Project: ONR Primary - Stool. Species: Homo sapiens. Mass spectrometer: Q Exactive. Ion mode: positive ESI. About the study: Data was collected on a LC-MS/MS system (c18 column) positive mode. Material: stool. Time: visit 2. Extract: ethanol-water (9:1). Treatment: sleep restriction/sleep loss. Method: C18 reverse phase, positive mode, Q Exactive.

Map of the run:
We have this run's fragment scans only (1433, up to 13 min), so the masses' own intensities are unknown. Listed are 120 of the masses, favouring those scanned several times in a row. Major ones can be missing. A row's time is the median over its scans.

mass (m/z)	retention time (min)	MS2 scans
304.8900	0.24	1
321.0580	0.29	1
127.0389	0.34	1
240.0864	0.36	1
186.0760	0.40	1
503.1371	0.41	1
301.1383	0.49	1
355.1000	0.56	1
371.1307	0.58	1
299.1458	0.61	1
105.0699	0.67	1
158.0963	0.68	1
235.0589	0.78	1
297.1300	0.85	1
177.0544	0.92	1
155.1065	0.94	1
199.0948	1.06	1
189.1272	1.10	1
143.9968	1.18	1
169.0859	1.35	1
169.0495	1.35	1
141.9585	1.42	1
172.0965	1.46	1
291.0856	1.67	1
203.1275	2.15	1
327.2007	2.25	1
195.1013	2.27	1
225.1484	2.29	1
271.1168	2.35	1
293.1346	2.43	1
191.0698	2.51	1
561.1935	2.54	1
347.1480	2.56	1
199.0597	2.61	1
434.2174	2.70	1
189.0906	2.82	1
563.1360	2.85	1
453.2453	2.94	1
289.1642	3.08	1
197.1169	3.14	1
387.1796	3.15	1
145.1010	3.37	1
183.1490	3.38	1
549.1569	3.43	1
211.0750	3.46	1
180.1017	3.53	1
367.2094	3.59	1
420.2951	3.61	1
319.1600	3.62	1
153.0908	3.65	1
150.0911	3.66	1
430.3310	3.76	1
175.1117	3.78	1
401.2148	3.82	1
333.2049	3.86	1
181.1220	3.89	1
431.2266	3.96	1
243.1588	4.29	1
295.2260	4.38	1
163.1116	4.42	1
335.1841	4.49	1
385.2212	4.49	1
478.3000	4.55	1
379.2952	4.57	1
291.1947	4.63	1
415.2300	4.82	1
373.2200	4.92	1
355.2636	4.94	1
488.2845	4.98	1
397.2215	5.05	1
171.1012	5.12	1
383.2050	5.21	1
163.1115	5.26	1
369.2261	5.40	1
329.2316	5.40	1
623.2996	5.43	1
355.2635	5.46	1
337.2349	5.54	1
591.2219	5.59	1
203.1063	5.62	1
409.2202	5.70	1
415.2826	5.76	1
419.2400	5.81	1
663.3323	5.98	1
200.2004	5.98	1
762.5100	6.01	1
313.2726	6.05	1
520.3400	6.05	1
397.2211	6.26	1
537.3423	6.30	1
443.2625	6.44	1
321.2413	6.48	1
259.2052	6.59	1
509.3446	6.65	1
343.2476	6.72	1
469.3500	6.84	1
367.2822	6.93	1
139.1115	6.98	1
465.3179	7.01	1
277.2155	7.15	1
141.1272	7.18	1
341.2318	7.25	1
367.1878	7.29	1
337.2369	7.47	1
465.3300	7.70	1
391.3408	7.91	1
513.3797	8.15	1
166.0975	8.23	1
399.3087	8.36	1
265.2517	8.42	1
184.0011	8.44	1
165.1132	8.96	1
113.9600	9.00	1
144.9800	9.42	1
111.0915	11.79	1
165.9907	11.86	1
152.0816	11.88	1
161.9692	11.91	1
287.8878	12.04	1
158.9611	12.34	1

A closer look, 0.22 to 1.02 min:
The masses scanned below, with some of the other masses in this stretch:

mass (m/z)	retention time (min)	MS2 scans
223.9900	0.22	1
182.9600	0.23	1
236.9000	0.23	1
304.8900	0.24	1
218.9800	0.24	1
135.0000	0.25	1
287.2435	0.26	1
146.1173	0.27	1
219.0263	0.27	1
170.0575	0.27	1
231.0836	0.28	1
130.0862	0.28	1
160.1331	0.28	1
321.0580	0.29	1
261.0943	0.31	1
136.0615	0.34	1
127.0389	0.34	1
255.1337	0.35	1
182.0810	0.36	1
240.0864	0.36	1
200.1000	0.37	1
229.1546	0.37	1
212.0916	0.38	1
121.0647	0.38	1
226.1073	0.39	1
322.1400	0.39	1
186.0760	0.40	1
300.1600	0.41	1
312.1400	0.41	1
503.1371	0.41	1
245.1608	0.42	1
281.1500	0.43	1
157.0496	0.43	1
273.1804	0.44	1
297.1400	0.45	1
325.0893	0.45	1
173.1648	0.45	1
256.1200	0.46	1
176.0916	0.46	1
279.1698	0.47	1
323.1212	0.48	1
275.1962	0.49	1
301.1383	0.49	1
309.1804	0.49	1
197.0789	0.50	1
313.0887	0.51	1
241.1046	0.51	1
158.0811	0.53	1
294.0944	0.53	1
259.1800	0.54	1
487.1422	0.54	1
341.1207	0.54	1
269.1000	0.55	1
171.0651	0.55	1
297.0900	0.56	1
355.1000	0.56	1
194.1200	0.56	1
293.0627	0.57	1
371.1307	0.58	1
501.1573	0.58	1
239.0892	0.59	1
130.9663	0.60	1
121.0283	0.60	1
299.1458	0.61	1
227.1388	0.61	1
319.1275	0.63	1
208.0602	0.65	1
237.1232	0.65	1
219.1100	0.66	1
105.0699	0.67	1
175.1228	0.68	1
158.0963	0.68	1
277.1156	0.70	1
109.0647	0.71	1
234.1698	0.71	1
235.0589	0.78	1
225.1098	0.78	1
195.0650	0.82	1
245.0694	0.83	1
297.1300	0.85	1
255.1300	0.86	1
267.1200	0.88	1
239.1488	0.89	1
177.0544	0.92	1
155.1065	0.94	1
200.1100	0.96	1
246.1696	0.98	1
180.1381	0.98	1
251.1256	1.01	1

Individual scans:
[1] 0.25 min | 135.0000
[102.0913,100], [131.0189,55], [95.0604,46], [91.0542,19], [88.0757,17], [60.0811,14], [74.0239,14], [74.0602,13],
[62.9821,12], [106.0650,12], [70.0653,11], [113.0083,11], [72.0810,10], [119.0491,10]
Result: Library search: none. No confident formula. Fragments with one fitting formula: 74.0239 C2H4NO2+.

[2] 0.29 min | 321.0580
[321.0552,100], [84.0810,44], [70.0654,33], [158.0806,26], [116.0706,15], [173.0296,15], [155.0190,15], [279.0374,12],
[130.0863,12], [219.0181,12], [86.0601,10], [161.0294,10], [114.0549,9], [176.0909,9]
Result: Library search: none. No confident formula. Fragments with one fitting formula: 130.0863 C6H12NO2+, 116.0706 C5H10NO2+, 114.0549 C5H8NO2+, 86.0601 C4H8NO+, 84.0810 C5H10N+, 70.0654 C4H8N+. Commonly read as 84.0810 (lysine or pipecolate immonium), 70.0654 (proline immonium), though other structures fit.

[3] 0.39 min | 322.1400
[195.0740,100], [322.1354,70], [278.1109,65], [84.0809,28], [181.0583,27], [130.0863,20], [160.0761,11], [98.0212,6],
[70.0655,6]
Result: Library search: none. No confident formula. Fragments with one fitting formula: 130.0863 C6H12NO2+, 84.0809 C5H10N+, 70.0655 C4H8N+. Commonly read as 84.0809 (lysine or pipecolate immonium), though other structures fit.

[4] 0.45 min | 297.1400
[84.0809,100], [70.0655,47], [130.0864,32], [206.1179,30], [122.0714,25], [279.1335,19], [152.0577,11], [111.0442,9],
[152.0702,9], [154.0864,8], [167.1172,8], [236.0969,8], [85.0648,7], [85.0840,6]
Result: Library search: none. No confident formula. Fragments with one fitting formula: 154.0864 C8H12NO2+, 130.0864 C6H12NO2+, 122.0714 C6H8N3+, 85.0648 C5H9O+, 84.0809 C5H10N+, 70.0655 C4H8N+. Commonly read as 84.0809 (lysine or pipecolate immonium), 70.0655 (proline immonium), though other structures fit.

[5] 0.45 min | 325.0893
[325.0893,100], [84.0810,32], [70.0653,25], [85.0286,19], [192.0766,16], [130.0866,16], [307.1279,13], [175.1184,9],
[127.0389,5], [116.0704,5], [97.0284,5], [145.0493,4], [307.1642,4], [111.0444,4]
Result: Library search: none. No confident formula. Fragments with one fitting formula: 145.0493 C6H9O4+, 130.0866 C6H12NO2+, 127.0389 C6H7O3+, 116.0704 C5H10NO2+, 111.0444 C6H7O2+, 97.0284 C5H5O2+, 85.0286 C4H5O2+, 84.0810 C5H10N+, 70.0653 C4H8N+. Commonly read as 84.0810 (lysine or pipecolate immonium), 70.0653 (proline immonium), though other structures fit.

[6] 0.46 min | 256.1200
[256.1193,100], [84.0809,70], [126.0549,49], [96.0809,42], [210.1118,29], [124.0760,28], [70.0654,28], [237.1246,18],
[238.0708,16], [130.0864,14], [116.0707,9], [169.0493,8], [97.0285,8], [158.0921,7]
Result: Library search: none. No confident formula. Fragments with one fitting formula: 130.0864 C6H12NO2+, 124.0760 C7H10NO+, 116.0707 C5H10NO2+, 97.0285 C5H5O2+, 96.0809 C6H10N+, 84.0809 C5H10N+, 70.0654 C4H8N+. Commonly read as 84.0809 (lysine or pipecolate immonium), 70.0654 (proline immonium), though other structures fit.

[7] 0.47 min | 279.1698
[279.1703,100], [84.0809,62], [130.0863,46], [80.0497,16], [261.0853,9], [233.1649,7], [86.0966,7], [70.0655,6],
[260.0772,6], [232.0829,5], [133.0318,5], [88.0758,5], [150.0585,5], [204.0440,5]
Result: Likely formula C15H23N2O3 ([M]+, ion C15H23N2O3+).
Peak formulas, by exact mass: 70.0655: C4H8N+; 80.0497: C5H6N+ (C10H17NO3 lost); 84.0809: C5H10N+ (C10H13NO3 lost); 86.0966: C5H12N+ (C10H11NO3 lost); 88.0758: C4H10NO+ (C11H13NO2 lost); 130.0863: C6H12NO2+ (C9H11NO lost); 233.1649: C14H21N2O+ (CH2O2 lost); 279.1703: precursor
Possible structures for C15H23N2O3 [M]+ (probability): 21% CCCC(=O)NC(CCCC[n+]1ccccc1)C(=O)O (in silico); 79% other

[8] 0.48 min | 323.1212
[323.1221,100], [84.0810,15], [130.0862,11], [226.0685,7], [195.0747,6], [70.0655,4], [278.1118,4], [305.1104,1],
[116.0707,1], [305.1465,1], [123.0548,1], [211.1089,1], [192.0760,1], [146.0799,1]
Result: Best ion formula, uncertain: C13H20N2NaO6+. This ion alone may not settle the call.
Peak formulas, by exact mass: 70.0655: C4H8N+; 84.0810: C5H10N+; 116.0707: C5H10NO2+; 123.0548: C6H7N2O+; 130.0862: C6H12NO2+ (C7H8NNaO4 lost); 195.0747: C7H12N2NaO3+ (C6H8O3 lost); 226.0685: C8H13NNaO5+ (C5H7NO lost); 305.1104: C13H18N2NaO5+ (H2O lost); 323.1221: precursor

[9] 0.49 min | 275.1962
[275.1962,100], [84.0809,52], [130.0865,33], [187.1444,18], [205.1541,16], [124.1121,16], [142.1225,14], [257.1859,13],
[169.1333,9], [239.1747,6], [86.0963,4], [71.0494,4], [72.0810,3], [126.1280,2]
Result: Level 3: related to the [M+H]+ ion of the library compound, CC(=O)NC(CCCCNC(C)CO)C(=O)O, with +C2H4 (+28.0313 Da). (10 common, 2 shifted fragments) Likely C13H26N2O4, observed as [M+H]+. The scaffold is a hypothesis.
Peak formulas, by exact mass: 84.0809: C5H10N+ (C8H17NO4 lost); 86.0963: C5H12N+ (C8H15NO4 lost); 124.1121: C8H14N+ (C5H13NO4 lost); 126.1280: C8H16N+ (C5H11NO4 lost); 130.0865: C6H12NO2+ (C7H15NO2 lost); 142.1225: C8H16NO+ (C5H11NO3 lost); 169.1333: C9H17N2O+ (C4H10O3 lost); 187.1444: C9H19N2O2+ (C4H8O2 lost); 205.1541: C9H21N2O3+ (C4H6O lost); 239.1747: C13H23N2O2+ (2 H2O lost); 257.1859: C13H25N2O3+ (H2O lost); 275.1962: precursor

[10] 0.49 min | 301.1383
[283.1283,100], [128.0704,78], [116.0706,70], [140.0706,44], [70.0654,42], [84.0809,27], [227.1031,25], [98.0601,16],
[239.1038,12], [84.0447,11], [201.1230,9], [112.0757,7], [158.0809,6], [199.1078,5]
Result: Likely formula C13H20N2O6 ([M+H]+, ion C13H21N2O6+).
Peak formulas, by exact mass: 70.0654: C4H8N+; 84.0447: C4H6NO+; 84.0809: C5H10N+; 98.0601: C5H8NO+; 112.0757: C6H10NO+ (C7H11NO5 lost); 116.0706: C5H10NO2+ (C8H11NO4 lost); 128.0704: C6H10NO2+ (C7H11NO4 lost); 140.0706: C7H10NO2+ (C6H11NO4 lost); 158.0809: C7H12NO3+ (C6H9NO3 lost); 199.1078: C9H15N2O3+ (C4H6O3 lost); 201.1230: C9H17N2O3+ (C4H4O3 lost); 227.1031: C10H15N2O4+ (C3H6O2 lost); 283.1283: C13H19N2O5+ (H2O lost)

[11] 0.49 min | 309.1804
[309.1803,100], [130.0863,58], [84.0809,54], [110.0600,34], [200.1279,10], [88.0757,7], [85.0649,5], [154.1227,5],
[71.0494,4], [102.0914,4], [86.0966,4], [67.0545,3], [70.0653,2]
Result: Best ion formula, uncertain: C16H25N2O4+.
Peak formulas, by exact mass: 67.0545: C5H7+; 70.0653: C4H8N+; 71.0494: C4H7O+; 84.0809: C5H10N+; 85.0649: C5H9O+; 86.0966: C5H12N+; 88.0757: C4H10NO+; 102.0914: C5H12NO+; 110.0600: C6H8NO+ (C10H17NO3 lost); 130.0863: C6H12NO2+ (C10H13NO2 lost); 154.1227: C9H16NO+ (C7H9NO3 lost); 200.1279: C10H18NO3+ (C6H7NO lost); 309.1803: precursor

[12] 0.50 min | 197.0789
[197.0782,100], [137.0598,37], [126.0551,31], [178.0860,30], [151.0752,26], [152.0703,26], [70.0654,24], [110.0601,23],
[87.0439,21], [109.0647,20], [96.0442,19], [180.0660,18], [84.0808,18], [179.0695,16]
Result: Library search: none. No confident formula. Losses from the precursor: H2O to 179.0695. Fragments with one fitting formula: 152.0703 C8H10NO2+, 126.0551 C6H8NO2+, 109.0647 C7H9O+, 87.0439 C4H7O2+.

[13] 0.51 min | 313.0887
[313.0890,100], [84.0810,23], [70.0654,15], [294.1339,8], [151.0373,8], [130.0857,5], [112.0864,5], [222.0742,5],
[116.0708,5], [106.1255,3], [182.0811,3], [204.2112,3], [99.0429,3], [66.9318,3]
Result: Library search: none. No confident formula. Losses from the precursor: C6H10O5 to 151.0373. Fragments with one fitting formula: 112.0864 C5H10N3+, 84.0810 C5H10N+, 70.0654 C4H8N+. Commonly read as 84.0810 (lysine or pipecolate immonium), 70.0654 (proline immonium), though other structures fit.

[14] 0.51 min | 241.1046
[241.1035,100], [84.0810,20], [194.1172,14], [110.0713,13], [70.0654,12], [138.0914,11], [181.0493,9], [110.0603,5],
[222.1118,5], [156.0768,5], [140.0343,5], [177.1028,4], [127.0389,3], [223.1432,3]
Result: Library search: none. No confident formula. Fragments with one fitting formula: 156.0768 C6H10N3O2+, 138.0914 C8H12NO+, 110.0713 C5H8N3+, 110.0603 C6H8NO+, 84.0810 C5H10N+, 70.0654 C4H8N+. Commonly read as 110.0713 (histidine immonium), 84.0810 (lysine or pipecolate immonium), 70.0654 (proline immonium), though other structures fit.

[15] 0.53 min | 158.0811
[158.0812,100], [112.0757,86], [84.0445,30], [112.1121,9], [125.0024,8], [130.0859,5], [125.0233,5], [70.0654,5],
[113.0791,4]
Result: Ion formula C7H12NO3+; adduct and structure open. Class: Carboxylic acids and derivatives.
Peak formulas, by exact mass: 70.0654: C4H8N+ (C3H4O3 lost); 84.0445: C4H6NO+ (C3H6O2 lost); 112.0757: C6H10NO+ (CH2O2 lost); 130.0859: C6H12NO2+ (CO lost); 158.0812: precursor
Possible structures (probability): 10% 2-(ethylamino)pentanedioic acid, CCNC(CCC(=O)O)C(=O)O as [M+H-H2O]+; 6% 1-ethyl-5-oxopyrrolidine-2-carboxylic acid, CCN1C(=O)CCC1C(=O)O as [M+H]+; 84% other

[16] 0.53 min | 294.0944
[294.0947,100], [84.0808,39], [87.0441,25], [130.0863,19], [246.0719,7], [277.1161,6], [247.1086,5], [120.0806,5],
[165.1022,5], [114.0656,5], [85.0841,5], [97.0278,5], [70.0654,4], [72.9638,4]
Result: Best ion formula, uncertain: C12H17NNaO6+. This ion alone may not settle the call.
Peak formulas, by exact mass: 70.0654: C4H8N+; 84.0808: C5H10N+; 87.0441: C4H7O2+; 97.0278: C5H5O2+ (C7H12NNaO4 lost); 120.0806: C8H10N+ (C4H7NaO6 lost); 130.0863: C6H12NO2+ (C6H5NaO4 lost); 294.0947: precursor

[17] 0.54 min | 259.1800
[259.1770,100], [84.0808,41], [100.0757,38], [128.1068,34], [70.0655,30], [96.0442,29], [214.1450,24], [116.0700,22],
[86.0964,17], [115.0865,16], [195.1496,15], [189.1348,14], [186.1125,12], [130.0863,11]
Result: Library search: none. Ranked ion formulas (unconfirmed): C16H23N2O+ 0.87. Top candidate: [M+H]+ of C16H22N2O. Under C16H23N2O+: assigned ions: 195.1496 C11H19N2O+, 128.1068 C7H14NO+, 115.0865 C5H11N2O+, 100.0757 C5H10NO+, 96.0442 C5H6NO+, 86.0964 C5H12N+, 84.0808 C5H10N+, 70.0655 C4H8N+.

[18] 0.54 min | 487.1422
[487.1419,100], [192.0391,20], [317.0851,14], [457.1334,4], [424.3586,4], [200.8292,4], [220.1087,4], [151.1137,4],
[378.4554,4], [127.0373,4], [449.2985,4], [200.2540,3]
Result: Tentatively COc1cc(OC2OC(COC3OCC(O)(CO)C3O)C(O)C(O)C2O)cc(OC)c1O or a related isomer (C19H28O13, [M+Na]+).
Peak formulas, by exact mass: 127.0373: C4H8NaO3+; 192.0391: C8H9NaO4+•; 220.1087: C13H16O3+•; 317.0851: C11H18NaO9+ (C8H10O4 lost); 487.1419: precursor
Possible structures for C19H28O13 [M+Na]+ (probability): 13% COc1cc(OC2OC(COC3OCC(O)(CO)C3O)C(O)C(O)C2O)cc(OC)c1O; 6% COc1cc(OC2OC(COC3COC(O)(CO)C3O)C(O)C(O)C2O)cc(OC)c1O; 5% COc1cc(OC2OC(COC3OCC(O)(CO)C3O)C(O)C(O)C2O)cc(O)c1OC; 5% COc1cc(OC2OC(COC3OCC(O)C(O)C3O)C(O)C(O)C2O)cc(OC)c1O (in silico); 71% other

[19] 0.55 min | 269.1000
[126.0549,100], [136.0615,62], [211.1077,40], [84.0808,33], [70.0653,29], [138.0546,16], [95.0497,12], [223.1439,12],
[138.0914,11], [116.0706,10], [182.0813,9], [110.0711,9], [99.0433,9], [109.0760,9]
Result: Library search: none. No confident formula. Fragments with one fitting formula: 138.0914 C8H12NO+, 138.0546 C7H8NO2+, 136.0615 C5H6N5+, 126.0549 C6H8NO2+, 116.0706 C5H10NO2+, 110.0711 C5H8N3+, 109.0760 C6H9N2+, 95.0497 C6H7O+, 84.0808 C5H10N+, 70.0653 C4H8N+. Commonly read as 136.0615 (protonated adenine), 84.0808 (lysine or pipecolate immonium), 70.0653 (proline immonium), though other structures fit.

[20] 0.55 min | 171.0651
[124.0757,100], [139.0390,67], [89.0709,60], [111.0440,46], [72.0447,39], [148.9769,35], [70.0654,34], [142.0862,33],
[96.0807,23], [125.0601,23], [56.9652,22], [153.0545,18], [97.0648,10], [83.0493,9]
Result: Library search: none. No confident formula. Losses from the precursor: H2O to 153.0545, CH4O to 139.0390, CH2O2 to 125.0601, C2H4O2 to 111.0440. Fragments with one fitting formula: 153.0545 C8H9O3+, 139.0390 C7H7O3+, 125.0601 C7H9O2+, 111.0440 C6H7O2+, 97.0648 C6H9O+, 89.0709 C3H9N2O+, 83.0493 C5H7O+.

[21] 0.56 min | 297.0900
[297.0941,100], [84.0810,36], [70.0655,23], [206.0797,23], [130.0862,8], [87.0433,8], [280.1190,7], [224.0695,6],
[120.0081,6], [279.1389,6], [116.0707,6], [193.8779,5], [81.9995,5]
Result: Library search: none. No confident formula. Fragments with one fitting formula: 130.0862 C6H12NO2+, 116.0707 C5H10NO2+, 84.0810 C5H10N+, 70.0655 C4H8N+. Commonly read as 84.0810 (lysine or pipecolate immonium), 70.0655 (proline immonium), though other structures fit.

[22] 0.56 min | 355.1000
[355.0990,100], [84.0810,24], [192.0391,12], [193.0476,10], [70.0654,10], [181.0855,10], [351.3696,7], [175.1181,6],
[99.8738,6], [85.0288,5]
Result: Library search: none. No confident formula. Losses from the precursor: C6H10O5 to 193.0476. Fragments with one fitting formula: 85.0288 C4H5O2+, 84.0810 C5H10N+, 70.0654 C4H8N+. Commonly read as 84.0810 (lysine or pipecolate immonium), 70.0654 (proline immonium), though other structures fit.

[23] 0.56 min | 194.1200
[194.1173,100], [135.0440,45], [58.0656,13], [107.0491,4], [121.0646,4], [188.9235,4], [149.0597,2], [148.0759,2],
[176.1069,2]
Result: Likely formula C11H15NO2 ([M+H]+, ion C11H16NO2+).
Peak formulas, by exact mass: 58.0656: C3H8N+ (C8H8O2 lost); 107.0491: C7H7O+ (C4H9NO lost); 121.0646: C8H9O+ (C3H7NO lost); 135.0440: C8H7O2+ (C3H9N lost); 148.0759: C9H10NO+ (C2H6O lost); 149.0597: C9H9O2+ (C2H7N lost); 176.1069: C11H14NO+ (H2O lost); 194.1173: precursor
Possible structures for C11H15NO2 [M+H]+ (probability): 29% Butyl 4-aminobenzoate, CCCCOC(=O)c1ccc(N)cc1; 7% pentyl pyridine-4-carboxylate, CCCCCOC(=O)c1ccncc1; 64% other

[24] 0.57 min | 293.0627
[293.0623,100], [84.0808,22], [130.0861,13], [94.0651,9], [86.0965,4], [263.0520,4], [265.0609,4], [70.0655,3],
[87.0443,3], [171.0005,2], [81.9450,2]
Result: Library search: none. No confident formula. Losses from the precursor: CH2O to 263.0520. Fragments with one fitting formula: 130.0861 C6H12NO2+, 87.0443 C4H7O2+, 86.0965 C5H12N+, 84.0808 C5H10N+, 70.0655 C4H8N+. Commonly read as 86.0965 (leucine or isoleucine immonium), 84.0808 (lysine or pipecolate immonium), though other structures fit.

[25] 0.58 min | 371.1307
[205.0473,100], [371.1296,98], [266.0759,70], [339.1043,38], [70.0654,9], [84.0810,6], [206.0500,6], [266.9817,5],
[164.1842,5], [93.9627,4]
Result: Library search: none. No confident formula. Losses from the precursor: CH4O to 339.1043. Fragments with one fitting formula: 84.0810 C5H10N+, 70.0654 C4H8N+.

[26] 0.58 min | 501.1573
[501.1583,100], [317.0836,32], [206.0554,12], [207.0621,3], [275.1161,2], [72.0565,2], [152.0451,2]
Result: Likely formula C20H30O13 ([M+Na]+, ion C20H30NaO13+). Class: Organooxygen compounds.
Peak formulas, by exact mass: 206.0554: C9H11NaO4+•; 207.0621: C9H12NaO4+; 317.0836: C11H18NaO9+ (C9H12O4 lost); 501.1583: precursor

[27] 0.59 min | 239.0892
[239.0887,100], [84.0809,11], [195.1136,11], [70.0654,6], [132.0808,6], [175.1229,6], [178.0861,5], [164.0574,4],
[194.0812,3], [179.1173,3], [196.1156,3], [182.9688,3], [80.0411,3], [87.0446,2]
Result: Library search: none. No confident formula. Losses from the precursor: C2H5NO2 to 164.0574. Fragments with one fitting formula: 132.0808 C9H10N+, 87.0446 C4H7O2+, 84.0809 C5H10N+, 70.0654 C4H8N+. Commonly read as 84.0809 (lysine or pipecolate immonium), 70.0654 (proline immonium), though other structures fit.

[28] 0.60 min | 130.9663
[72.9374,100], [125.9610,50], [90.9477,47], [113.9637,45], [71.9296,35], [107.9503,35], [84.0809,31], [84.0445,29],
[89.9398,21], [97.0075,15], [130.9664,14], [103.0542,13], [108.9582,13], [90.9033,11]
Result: Likely inorganic or metal-containing ion.

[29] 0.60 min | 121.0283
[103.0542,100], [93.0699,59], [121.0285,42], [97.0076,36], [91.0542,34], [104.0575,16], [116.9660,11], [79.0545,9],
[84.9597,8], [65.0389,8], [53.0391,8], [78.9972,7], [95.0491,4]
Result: Ion formula C7H5O2+; adduct and structure open.

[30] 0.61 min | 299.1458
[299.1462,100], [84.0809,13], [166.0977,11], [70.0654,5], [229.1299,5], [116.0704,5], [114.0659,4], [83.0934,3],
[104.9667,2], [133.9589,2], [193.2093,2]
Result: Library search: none. Ranked ion formulas (unconfirmed): C11H19N6O4+ 0.49. Fragments with one fitting formula: 166.0977 C8H12N3O+, 116.0704 C5H10NO2+, 114.0659 C4H8N3O+, 84.0809 C5H10N+, 70.0654 C4H8N+. Commonly read as 84.0809 (lysine or pipecolate immonium), 70.0654 (proline immonium), though other structures fit.

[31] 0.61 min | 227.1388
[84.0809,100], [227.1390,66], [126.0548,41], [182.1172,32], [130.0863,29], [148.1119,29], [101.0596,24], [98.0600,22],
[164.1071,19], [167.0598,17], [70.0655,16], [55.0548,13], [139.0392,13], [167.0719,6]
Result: Best ion formula, uncertain: C11H19N2O3+.
Peak formulas, by exact mass: 55.0548: C4H7+ (C7H12N2O3 lost); 70.0655: C4H8N+ (C7H11NO3 lost); 84.0809: C5H10N+ (C6H9NO3 lost); 98.0600: C5H8NO+ (C6H11NO2 lost); 101.0596: C5H9O2+ (C6H10N2O lost); 126.0548: C6H8NO2+ (C5H11NO lost); 130.0863: C6H12NO2+ (C5H7NO lost); 139.0392: C7H7O3+ (C4H12N2 lost); 148.1119: C10H14N+ (CH5NO3 lost); 164.1071: C10H14NO+ (CH5NO2 lost); 182.1172: C10H16NO2+ (CH3NO lost); 227.1390: precursor
Possible structures for C11H18N2O3 [M+H]+ (probability): 21% 2-amino-6-(pent-4-ynoylamino)hexanoic acid, C#CCCC(=O)NCCCCC(N)C(=O)O; 13% N6-(1-Methylcycloprop-2-enecarboxamido)lysine (CpK), CC1(C(=O)NCCCCC(N)C(=O)O)C=C1; 66% other

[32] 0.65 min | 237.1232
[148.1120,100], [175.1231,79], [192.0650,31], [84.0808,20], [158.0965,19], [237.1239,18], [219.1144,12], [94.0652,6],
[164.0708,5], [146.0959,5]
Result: Ion formula C12H17N2O3+; adduct and structure open.
Peak formulas, by exact mass: 84.0808: C5H10N+ (C7H7NO3 lost); 94.0652: C6H8N+ (C6H9NO3 lost); 146.0959: C10H12N+ (C2H5NO3 lost); 148.1120: C10H14N+ (C2H3NO3 lost); 158.0965: C11H12N+ (CH5NO3 lost); 164.0708: C9H10NO2+ (C3H7NO lost); 175.1231: C11H15N2+ (CH2O3 lost); 192.0650: C10H10NO3+ (C2H7N lost); 237.1239: precursor
Possible structures for C12H18N2O4 [M+H-H2O]+ (probability): 25% pyrraline, NC(CCCCn1c(C=O)ccc1CO)C(=O)O; 75% other

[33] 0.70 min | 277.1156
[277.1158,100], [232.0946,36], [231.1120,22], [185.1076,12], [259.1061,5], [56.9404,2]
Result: Ion formula C12H18N2NaO4+; adduct and structure open.
Peak formulas, by exact mass: 185.1076: C12H13N2+; 232.0946: C11H15NNaO3+ (CH3NO lost); 259.1061: C12H16N2NaO3+ (H2O lost); 277.1158: precursor
Possible structures for C12H18N2O4 [M+Na]+ (probability): 14% pyrraline, NC(CCCCn1c(C=O)ccc1CO)C(=O)O; 5% Furosine, NC(CCCCNCC(=O)c1ccco1)C(=O)O; 81% other

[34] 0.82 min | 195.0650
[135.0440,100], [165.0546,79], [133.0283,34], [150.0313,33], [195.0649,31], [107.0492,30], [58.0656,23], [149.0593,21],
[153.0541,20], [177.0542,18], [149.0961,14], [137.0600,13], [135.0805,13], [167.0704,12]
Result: Likely formula C10H10O4 ([M+H]+, ion C10H11O4+).
Peak formulas, by exact mass: 107.0492: C7H7O+ (C3H4O3 lost); 133.0283: C8H5O2+ (C2H6O2 lost); 135.0440: C8H7O2+ (C2H4O2 lost); 137.0600: C8H9O2+ (C2H2O2 lost); 149.0593: C9H9O2+ (CH2O2 lost); 150.0313: C8H6O3+•; 153.0541: C8H9O3+ (C2H2O lost); 165.0546: C9H9O3+ (CH2O lost); 167.0704: C9H11O3+ (CO lost); 177.0542: C10H9O3+ (H2O lost); 195.0649: precursor

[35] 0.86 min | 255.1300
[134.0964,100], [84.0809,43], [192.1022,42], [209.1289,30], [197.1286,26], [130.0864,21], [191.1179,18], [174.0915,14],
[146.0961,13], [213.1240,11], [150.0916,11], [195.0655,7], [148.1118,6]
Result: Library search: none. No confident formula. Fragments with one fitting formula: 130.0864 C6H12NO2+, 84.0809 C5H10N+. Commonly read as 84.0809 (lysine or pipecolate immonium), though other structures fit.

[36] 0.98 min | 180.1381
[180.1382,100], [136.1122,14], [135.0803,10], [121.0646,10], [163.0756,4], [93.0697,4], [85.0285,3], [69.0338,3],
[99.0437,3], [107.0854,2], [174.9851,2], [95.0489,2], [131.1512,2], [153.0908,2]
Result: Ion formula C11H18NO+; adduct and structure open.
Peak formulas, by exact mass: 69.0338: C4H5O+ (C7H13N lost); 93.0697: C7H9+ (C4H9NO lost); 95.0489: C6H7O+ (C5H11N lost); 107.0854: C8H11+ (C3H7NO lost); 121.0646: C8H9O+ (C3H9N lost); 135.0803: C9H11O+ (C2H7N lost); 136.1122: C9H14N+ (C2H4O lost); 180.1382: precursor

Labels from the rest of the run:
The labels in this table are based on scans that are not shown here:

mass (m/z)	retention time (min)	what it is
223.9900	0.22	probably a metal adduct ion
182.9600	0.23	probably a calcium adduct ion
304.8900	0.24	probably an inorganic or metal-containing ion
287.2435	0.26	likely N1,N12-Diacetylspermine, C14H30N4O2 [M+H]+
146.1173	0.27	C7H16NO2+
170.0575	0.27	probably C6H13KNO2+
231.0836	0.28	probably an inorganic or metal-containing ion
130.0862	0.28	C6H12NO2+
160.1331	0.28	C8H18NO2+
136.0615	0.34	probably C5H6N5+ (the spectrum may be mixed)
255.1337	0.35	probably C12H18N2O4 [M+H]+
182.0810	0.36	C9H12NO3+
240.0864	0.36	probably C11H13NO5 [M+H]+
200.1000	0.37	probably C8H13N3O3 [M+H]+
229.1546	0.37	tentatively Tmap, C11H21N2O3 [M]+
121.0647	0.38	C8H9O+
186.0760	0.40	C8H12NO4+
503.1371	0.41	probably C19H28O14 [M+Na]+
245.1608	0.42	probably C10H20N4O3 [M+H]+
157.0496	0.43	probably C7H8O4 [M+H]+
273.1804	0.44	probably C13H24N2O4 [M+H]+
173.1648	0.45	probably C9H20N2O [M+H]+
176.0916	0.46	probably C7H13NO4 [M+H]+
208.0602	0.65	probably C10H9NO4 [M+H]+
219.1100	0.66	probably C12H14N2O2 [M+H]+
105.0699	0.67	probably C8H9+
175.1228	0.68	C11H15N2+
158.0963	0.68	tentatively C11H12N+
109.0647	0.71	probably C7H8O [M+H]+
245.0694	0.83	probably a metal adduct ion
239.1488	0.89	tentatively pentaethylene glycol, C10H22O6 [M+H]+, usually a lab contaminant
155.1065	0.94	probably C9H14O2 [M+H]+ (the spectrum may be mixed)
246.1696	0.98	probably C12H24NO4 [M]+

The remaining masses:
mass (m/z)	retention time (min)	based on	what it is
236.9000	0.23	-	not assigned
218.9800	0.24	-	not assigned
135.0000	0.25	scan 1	not assigned
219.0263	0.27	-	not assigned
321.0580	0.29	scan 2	not assigned
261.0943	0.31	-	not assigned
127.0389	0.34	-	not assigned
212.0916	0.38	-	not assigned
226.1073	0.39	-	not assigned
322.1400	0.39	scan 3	not assigned
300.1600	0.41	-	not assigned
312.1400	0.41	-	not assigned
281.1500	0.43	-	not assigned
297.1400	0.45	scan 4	not assigned
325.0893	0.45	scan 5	not assigned
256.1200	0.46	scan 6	not assigned
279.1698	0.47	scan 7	probably C15H23N2O3 [M]+
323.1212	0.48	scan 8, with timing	probably [M+Na]+ of the molecule that gives 301.1383 (C13H20N2O6)
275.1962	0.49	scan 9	probably C13H26N2O4 [M+H]+
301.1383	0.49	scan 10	probably C13H20N2O6 [M+H]+
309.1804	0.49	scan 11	tentatively C16H25N2O4+
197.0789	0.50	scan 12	not assigned
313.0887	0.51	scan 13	not assigned
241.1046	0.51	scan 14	not assigned
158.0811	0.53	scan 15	C7H12NO3+
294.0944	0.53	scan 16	tentatively C12H17NNaO6+
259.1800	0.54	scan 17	not assigned
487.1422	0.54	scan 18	tentatively COc1cc(OC2OC(COC3OCC(O)(CO)C3O)C(O)C(O)C2O)cc(OC)c1O or an isomer, C19H28O13 [M+Na]+
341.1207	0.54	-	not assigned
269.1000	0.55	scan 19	not assigned
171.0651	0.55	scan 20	not assigned
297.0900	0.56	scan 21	not assigned
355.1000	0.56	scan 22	not assigned
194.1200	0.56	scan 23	probably C11H15NO2 [M+H]+
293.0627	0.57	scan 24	not assigned
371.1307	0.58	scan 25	not assigned
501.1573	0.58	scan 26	probably C20H30O13 [M+Na]+
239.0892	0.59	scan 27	not assigned
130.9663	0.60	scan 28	probably an inorganic or metal-containing ion
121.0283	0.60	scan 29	probably C7H5O2+
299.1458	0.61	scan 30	not assigned
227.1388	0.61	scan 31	tentatively C11H19N2O3+
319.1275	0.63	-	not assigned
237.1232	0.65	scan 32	C12H17N2O3+
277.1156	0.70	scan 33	C12H18N2NaO4+
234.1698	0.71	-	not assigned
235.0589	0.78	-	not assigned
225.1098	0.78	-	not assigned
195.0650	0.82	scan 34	probably C10H10O4 [M+H]+
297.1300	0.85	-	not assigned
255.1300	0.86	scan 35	not assigned
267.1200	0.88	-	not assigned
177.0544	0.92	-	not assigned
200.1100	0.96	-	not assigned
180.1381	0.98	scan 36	C11H18NO+
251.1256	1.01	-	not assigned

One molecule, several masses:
- At 0.49 min, 2 masses probably come from one molecule, C13H20N2O6: 301.1383 [M+H]+ and 323.1212 [M+Na]+.